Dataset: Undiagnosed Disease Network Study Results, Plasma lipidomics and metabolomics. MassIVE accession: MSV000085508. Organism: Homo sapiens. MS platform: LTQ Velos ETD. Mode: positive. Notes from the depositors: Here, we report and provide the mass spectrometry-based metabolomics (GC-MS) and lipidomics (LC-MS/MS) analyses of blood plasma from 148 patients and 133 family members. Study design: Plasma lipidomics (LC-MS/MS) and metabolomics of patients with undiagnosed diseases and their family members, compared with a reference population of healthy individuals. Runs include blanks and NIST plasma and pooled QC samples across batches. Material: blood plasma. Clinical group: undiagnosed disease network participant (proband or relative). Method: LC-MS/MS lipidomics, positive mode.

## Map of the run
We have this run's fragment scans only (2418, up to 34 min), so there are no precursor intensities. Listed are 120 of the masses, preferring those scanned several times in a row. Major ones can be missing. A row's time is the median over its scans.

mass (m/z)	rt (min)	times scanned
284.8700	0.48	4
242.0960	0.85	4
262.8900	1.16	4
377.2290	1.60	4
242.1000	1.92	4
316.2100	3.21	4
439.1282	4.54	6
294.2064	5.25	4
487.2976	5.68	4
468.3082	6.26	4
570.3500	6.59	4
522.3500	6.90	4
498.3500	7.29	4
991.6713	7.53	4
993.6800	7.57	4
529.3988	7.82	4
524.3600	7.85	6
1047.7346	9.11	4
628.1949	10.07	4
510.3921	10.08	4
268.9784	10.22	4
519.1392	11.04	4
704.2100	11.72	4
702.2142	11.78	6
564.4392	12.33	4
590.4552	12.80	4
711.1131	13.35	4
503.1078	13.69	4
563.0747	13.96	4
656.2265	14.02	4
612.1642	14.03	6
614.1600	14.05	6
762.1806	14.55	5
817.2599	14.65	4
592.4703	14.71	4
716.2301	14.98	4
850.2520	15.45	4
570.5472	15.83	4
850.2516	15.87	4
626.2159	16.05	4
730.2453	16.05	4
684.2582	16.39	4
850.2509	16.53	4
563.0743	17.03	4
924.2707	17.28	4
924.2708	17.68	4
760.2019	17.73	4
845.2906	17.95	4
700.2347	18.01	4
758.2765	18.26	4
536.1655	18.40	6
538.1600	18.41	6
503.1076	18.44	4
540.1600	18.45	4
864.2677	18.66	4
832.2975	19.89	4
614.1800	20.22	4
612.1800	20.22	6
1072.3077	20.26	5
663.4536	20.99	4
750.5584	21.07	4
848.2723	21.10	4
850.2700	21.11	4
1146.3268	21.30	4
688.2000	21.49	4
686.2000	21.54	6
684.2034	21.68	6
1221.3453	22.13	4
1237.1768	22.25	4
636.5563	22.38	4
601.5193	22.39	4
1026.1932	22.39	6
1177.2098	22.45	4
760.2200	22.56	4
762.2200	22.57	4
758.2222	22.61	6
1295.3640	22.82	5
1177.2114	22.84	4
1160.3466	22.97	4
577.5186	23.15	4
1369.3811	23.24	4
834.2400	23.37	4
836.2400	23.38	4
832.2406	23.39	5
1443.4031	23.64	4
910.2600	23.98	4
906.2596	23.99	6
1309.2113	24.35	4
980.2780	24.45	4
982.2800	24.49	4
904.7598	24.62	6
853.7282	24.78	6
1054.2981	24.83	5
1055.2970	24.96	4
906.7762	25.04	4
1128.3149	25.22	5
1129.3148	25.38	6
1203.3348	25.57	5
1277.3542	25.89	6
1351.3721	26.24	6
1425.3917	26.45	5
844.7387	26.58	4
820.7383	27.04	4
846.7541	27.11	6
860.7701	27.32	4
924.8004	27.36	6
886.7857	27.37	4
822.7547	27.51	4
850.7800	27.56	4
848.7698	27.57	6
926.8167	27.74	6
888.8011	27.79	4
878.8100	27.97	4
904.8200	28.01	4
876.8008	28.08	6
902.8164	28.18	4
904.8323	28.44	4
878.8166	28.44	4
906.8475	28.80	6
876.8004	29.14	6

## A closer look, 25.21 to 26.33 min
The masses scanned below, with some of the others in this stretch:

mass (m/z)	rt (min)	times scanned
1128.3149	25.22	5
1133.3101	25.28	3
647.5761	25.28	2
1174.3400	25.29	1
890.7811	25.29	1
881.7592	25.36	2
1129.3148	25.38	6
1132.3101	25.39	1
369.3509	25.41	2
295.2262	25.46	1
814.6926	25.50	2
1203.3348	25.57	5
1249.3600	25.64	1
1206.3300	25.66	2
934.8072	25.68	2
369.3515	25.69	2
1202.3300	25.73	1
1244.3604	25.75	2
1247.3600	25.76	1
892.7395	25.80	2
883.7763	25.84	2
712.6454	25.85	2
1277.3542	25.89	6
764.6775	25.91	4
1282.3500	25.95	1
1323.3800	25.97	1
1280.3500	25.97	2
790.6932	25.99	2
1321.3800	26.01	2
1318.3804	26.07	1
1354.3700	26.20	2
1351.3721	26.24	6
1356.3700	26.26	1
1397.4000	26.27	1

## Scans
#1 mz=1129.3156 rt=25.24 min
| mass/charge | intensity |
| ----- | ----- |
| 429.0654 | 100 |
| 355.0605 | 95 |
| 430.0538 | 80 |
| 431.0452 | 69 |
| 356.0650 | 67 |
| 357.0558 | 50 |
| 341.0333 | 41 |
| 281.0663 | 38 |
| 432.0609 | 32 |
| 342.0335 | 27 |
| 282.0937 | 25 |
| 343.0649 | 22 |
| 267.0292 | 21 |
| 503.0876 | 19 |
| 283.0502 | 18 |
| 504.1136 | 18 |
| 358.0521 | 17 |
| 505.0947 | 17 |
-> Reads as siloxane background ion. This scan alone may not settle the call. (p = 0.93)

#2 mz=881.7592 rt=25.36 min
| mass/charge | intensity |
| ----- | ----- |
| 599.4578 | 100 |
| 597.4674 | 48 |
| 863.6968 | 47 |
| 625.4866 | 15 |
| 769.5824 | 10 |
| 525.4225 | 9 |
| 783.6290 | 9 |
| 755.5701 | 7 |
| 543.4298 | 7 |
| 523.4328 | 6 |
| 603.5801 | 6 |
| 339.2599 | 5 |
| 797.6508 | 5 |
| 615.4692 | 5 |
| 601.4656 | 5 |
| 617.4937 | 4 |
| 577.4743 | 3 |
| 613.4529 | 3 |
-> Tentative composition C57H101O6+. Some main peaks are unassigned, so the spectrum may be mixed.

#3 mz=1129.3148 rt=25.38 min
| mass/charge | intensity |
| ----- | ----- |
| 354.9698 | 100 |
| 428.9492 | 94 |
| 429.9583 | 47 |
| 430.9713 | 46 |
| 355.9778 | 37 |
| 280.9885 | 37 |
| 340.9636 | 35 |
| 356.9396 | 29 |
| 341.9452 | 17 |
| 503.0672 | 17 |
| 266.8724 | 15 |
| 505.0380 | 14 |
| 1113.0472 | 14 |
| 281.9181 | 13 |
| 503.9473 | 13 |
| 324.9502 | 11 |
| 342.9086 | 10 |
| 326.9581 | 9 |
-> Reads as siloxane background ion. This scan alone may not settle the call. (p = 0.93)

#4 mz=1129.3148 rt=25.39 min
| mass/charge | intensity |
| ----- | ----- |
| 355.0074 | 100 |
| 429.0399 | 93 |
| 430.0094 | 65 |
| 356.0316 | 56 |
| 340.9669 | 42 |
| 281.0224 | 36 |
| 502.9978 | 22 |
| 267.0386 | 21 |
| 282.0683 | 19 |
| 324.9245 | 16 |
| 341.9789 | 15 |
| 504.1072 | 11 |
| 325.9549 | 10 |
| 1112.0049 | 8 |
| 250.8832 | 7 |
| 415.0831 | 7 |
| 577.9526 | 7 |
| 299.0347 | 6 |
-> Reads as siloxane background ion. This scan alone may not settle the call. (p = 0.93)

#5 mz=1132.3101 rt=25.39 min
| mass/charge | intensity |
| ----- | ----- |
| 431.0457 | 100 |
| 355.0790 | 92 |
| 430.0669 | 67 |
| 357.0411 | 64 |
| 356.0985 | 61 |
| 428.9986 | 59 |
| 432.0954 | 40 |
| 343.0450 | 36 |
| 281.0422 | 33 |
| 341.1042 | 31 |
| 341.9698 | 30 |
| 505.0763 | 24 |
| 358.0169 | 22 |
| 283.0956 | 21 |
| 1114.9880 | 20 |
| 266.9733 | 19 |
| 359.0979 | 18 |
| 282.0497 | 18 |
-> Reads as siloxane background ion. This scan alone may not settle the call. (p = 0.93)

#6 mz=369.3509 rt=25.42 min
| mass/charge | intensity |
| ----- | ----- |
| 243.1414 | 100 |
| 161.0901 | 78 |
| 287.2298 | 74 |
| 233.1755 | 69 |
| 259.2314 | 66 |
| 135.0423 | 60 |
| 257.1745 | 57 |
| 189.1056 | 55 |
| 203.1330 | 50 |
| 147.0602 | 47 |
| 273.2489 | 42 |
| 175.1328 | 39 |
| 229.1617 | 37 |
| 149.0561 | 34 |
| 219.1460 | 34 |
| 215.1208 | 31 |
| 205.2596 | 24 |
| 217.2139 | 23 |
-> Ion formula C27H45+; adduct and structure open. This scan alone may not settle the call. Some main peaks are unassigned, so the spectrum may be mixed.

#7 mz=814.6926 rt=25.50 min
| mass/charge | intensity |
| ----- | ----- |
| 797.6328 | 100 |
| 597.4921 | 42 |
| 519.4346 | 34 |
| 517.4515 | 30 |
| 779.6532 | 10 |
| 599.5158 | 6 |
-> Ion formula C51H92NO6+; adduct and structure open. Some main peaks are unassigned, so the spectrum may be mixed.

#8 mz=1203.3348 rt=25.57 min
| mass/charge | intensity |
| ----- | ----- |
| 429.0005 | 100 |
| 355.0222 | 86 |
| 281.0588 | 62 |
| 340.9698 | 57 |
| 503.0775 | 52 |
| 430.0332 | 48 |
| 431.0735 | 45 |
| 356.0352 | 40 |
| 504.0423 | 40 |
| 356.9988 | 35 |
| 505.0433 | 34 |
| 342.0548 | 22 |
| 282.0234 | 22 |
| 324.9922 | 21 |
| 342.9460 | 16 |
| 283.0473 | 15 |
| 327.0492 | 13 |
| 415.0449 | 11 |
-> Reads as siloxane background ion. This scan alone may not settle the call. (p = 0.93)

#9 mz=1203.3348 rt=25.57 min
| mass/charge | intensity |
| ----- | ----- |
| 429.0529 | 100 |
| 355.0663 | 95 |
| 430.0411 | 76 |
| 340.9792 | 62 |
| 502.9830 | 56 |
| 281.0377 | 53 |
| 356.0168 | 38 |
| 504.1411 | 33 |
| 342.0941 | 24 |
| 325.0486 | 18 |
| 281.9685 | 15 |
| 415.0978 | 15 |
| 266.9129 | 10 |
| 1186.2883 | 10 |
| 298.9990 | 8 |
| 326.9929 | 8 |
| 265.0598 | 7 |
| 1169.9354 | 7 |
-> Reads as siloxane background ion. This scan alone may not settle the call. (p = 0.93)

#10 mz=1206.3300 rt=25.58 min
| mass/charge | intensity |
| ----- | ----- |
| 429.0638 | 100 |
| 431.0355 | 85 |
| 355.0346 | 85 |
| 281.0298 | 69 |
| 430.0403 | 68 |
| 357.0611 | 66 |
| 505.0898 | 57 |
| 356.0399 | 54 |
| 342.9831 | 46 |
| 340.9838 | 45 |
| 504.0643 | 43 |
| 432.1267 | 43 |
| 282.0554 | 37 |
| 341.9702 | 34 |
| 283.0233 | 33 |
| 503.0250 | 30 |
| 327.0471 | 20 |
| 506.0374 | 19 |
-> Reads as siloxane background ion. This scan alone may not settle the call. (p = 0.93)

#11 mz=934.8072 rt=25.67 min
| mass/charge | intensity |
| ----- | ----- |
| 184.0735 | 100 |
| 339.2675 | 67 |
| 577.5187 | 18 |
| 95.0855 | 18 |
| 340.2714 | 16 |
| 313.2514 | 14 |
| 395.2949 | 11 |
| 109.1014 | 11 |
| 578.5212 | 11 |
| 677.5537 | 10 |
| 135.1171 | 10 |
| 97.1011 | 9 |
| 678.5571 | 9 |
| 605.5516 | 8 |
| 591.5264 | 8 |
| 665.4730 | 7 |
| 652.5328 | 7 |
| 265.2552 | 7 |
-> By mass alone: 135.1171 C10H15+, 109.1014 C8H13+, 97.1011 C7H13+, 95.0855 C7H11+.

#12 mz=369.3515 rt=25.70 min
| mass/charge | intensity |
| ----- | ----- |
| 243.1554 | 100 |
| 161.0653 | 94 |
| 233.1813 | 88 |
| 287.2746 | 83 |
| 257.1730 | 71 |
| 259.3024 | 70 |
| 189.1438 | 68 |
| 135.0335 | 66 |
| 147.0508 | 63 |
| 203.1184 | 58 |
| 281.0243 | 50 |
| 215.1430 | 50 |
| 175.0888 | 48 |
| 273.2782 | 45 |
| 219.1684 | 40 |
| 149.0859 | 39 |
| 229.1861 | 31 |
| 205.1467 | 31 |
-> Ion formula C27H45+; adduct and structure open. This scan alone may not settle the call. Some main peaks are unassigned, so the spectrum may be mixed.

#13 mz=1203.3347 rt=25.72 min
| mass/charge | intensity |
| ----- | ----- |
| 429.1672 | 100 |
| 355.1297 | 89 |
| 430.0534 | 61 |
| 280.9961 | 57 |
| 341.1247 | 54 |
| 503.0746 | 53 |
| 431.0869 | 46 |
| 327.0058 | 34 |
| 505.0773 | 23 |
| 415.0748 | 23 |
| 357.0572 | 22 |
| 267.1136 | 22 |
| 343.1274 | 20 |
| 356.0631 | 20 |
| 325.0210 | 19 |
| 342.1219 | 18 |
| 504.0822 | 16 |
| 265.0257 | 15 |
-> Reads as siloxane background ion. This scan alone may not settle the call. (p = 0.93)

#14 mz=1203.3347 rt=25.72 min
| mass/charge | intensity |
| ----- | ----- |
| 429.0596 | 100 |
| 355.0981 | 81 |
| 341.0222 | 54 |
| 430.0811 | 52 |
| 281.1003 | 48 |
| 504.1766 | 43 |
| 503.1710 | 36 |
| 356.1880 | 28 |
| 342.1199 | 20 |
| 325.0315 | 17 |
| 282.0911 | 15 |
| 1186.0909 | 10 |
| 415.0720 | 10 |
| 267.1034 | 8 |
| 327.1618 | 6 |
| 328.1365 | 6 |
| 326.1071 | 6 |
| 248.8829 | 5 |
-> Reads as siloxane background ion. This scan alone may not settle the call. (p = 0.93)

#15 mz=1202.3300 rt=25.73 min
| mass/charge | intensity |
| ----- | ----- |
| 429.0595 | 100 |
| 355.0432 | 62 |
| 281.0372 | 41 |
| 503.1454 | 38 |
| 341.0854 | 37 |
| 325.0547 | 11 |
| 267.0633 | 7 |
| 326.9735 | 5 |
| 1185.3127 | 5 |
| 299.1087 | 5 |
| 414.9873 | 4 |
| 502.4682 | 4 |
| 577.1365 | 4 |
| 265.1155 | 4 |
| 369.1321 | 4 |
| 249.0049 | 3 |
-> Reads as siloxane background ion. This scan alone may not settle the call. (p = 0.93)

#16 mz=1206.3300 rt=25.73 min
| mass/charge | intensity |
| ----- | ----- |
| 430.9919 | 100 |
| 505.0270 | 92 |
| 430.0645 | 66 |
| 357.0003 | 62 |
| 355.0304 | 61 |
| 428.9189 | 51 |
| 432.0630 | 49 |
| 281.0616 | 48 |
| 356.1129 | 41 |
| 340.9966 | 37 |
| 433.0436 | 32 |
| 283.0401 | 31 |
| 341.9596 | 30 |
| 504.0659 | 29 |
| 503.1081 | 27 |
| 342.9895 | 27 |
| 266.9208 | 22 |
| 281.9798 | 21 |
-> Reads as siloxane background ion. This scan alone may not settle the call. (p = 0.93)

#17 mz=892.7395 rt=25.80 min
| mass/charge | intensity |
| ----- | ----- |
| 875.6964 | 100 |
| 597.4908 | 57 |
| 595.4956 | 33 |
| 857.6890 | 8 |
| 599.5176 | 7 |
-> Ion formula C57H98NO6+; adduct and structure open.

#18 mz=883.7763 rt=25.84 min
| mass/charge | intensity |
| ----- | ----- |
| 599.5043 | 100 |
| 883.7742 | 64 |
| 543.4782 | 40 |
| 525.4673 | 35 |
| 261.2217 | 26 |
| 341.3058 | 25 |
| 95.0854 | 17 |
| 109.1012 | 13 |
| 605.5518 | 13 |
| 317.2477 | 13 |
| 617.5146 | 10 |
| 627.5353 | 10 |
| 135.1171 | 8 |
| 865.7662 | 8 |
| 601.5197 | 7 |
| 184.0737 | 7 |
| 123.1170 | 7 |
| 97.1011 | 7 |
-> Ion C57H103O6+, likely [M+H]+ of C57H102O6; structure open. (p = 0.84).
Assigned peaks:
m/z 95.0854 C7H11+
m/z 97.1011 C7H13+
m/z 109.1012 C8H13+
m/z 123.1170 C9H15+
m/z 135.1171 C10H15+
m/z 261.2217 C18H29O+
m/z 317.2477 C21H33O2+
m/z 341.3058 C21H41O3+
m/z 525.4673 C36H61O2+
m/z 543.4782 C36H63O3+
m/z 599.5043 C39H67O4+
m/z 601.5197 C39H69O4+
m/z 605.5518 C39H73O4+
m/z 617.5146 C39H69O5+
m/z 627.5353 C41H71O4+
m/z 865.7662 C57H101O5+ (loss of H2O)
m/z 883.7742 C57H103O6+ precursor

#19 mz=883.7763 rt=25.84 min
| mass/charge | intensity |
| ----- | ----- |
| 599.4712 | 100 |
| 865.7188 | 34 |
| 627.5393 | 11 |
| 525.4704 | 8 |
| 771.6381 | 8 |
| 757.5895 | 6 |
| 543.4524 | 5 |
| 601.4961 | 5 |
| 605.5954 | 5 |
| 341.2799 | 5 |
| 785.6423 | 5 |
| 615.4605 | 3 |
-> Tentative composition C57H103O6+. This scan alone may not settle the call.

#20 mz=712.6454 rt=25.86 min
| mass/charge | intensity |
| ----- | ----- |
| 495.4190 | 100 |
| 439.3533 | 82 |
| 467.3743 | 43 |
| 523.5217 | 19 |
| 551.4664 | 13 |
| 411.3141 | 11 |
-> Tentative composition C43H86NO6+. This scan alone may not settle the call. Some main peaks are unassigned, so the spectrum may be mixed.

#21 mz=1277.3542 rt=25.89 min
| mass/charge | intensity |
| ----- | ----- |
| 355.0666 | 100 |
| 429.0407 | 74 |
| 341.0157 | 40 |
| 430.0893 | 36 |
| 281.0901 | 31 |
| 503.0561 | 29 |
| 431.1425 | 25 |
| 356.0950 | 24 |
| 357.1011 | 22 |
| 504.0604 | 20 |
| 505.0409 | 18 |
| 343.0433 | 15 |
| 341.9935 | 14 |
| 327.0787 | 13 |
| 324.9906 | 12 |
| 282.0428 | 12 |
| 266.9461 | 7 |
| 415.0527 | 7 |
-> Reads as siloxane background ion. This scan alone may not settle the call. (p = 0.93)

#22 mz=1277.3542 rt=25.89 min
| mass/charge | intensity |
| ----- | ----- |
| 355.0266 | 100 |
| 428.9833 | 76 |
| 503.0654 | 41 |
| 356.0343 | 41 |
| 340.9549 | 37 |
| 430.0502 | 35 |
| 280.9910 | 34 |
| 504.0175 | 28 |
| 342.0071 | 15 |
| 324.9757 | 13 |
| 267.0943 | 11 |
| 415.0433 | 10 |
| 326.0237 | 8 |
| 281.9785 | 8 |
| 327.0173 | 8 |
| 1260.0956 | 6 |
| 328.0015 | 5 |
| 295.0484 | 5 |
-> Reads as siloxane background ion. This scan alone may not settle the call. (p = 0.93)

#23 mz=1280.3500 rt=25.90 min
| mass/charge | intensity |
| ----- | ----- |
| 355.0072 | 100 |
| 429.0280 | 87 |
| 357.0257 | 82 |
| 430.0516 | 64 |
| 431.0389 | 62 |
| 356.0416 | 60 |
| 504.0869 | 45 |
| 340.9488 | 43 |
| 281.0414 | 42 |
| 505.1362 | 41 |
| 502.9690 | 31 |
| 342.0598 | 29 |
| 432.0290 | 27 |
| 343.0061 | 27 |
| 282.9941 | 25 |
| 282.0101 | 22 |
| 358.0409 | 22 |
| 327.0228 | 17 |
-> Reads as siloxane background ion. This scan alone may not settle the call. (p = 0.93)

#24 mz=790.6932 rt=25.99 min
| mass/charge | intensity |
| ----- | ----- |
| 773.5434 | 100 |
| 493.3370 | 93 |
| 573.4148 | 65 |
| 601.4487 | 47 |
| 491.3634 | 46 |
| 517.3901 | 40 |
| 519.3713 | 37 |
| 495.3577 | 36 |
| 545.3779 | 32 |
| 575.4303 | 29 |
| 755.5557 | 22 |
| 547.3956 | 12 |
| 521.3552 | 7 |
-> Ion formula C49H92NO6+; adduct and structure open. This scan alone may not settle the call. Some main peaks are unassigned, so the spectrum may be mixed.

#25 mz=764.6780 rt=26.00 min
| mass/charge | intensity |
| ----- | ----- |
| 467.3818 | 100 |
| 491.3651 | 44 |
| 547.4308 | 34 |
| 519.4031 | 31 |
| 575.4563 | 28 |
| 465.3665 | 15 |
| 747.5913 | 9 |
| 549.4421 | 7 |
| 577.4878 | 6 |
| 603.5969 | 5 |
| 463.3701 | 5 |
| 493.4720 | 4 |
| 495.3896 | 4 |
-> Tentative composition C47H90NO6+. This scan alone may not settle the call. Some main peaks are unassigned, so the spectrum may be mixed.

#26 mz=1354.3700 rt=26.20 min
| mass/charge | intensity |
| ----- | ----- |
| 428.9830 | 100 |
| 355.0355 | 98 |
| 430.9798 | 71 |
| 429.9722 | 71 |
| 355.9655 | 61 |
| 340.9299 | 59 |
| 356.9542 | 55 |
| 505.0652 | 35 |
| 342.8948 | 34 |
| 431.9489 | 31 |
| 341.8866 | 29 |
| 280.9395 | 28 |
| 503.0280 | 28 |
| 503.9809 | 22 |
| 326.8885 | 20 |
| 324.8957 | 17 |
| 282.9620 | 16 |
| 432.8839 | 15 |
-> Reads as siloxane background ion. This scan alone may not settle the call. (p = 0.93)

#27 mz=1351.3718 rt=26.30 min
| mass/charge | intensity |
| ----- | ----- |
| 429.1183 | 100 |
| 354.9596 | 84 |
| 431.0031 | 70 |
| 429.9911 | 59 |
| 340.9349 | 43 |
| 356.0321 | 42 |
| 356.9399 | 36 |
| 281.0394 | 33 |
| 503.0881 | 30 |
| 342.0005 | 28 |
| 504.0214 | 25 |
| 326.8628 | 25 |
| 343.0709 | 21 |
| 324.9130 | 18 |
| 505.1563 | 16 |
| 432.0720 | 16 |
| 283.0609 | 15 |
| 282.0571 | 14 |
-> Reads as siloxane background ion. This scan alone may not settle the call. (p = 0.93)

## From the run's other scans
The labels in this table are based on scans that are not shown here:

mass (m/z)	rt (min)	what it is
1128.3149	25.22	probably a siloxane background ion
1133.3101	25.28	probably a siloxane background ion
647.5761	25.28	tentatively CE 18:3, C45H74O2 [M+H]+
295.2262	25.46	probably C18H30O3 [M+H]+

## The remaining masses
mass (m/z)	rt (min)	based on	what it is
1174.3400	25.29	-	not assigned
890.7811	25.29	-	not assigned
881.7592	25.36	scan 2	tentatively C57H101O6+ (the spectrum may be mixed)
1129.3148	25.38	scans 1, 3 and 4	probably a siloxane background ion
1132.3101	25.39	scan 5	probably a siloxane background ion
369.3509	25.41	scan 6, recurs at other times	probably C27H45+ (the spectrum may be mixed) (perhaps background, or a peak's tail)
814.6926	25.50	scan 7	probably C51H92NO6+ (the spectrum may be mixed)
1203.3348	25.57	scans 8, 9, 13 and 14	probably a siloxane background ion
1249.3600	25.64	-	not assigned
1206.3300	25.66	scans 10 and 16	probably a siloxane background ion
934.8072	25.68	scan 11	not assigned
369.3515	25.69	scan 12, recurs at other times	probably C27H45+ (the spectrum may be mixed) (perhaps background, or a peak's tail)
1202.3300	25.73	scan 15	probably a siloxane background ion
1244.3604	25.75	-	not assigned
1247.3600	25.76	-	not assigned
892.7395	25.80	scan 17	probably C57H98NO6+
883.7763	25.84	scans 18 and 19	probably C57H102O6 [M+H]+
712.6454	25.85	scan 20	tentatively C43H86NO6+ (the spectrum may be mixed)
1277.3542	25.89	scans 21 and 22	probably a siloxane background ion
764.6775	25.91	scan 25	tentatively C47H90NO6+ (the spectrum may be mixed)
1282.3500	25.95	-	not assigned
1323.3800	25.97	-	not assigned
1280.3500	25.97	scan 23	probably a siloxane background ion
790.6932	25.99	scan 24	probably C49H92NO6+ (the spectrum may be mixed)
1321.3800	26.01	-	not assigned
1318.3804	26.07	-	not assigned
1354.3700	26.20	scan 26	probably a siloxane background ion
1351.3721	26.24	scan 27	probably a siloxane background ion
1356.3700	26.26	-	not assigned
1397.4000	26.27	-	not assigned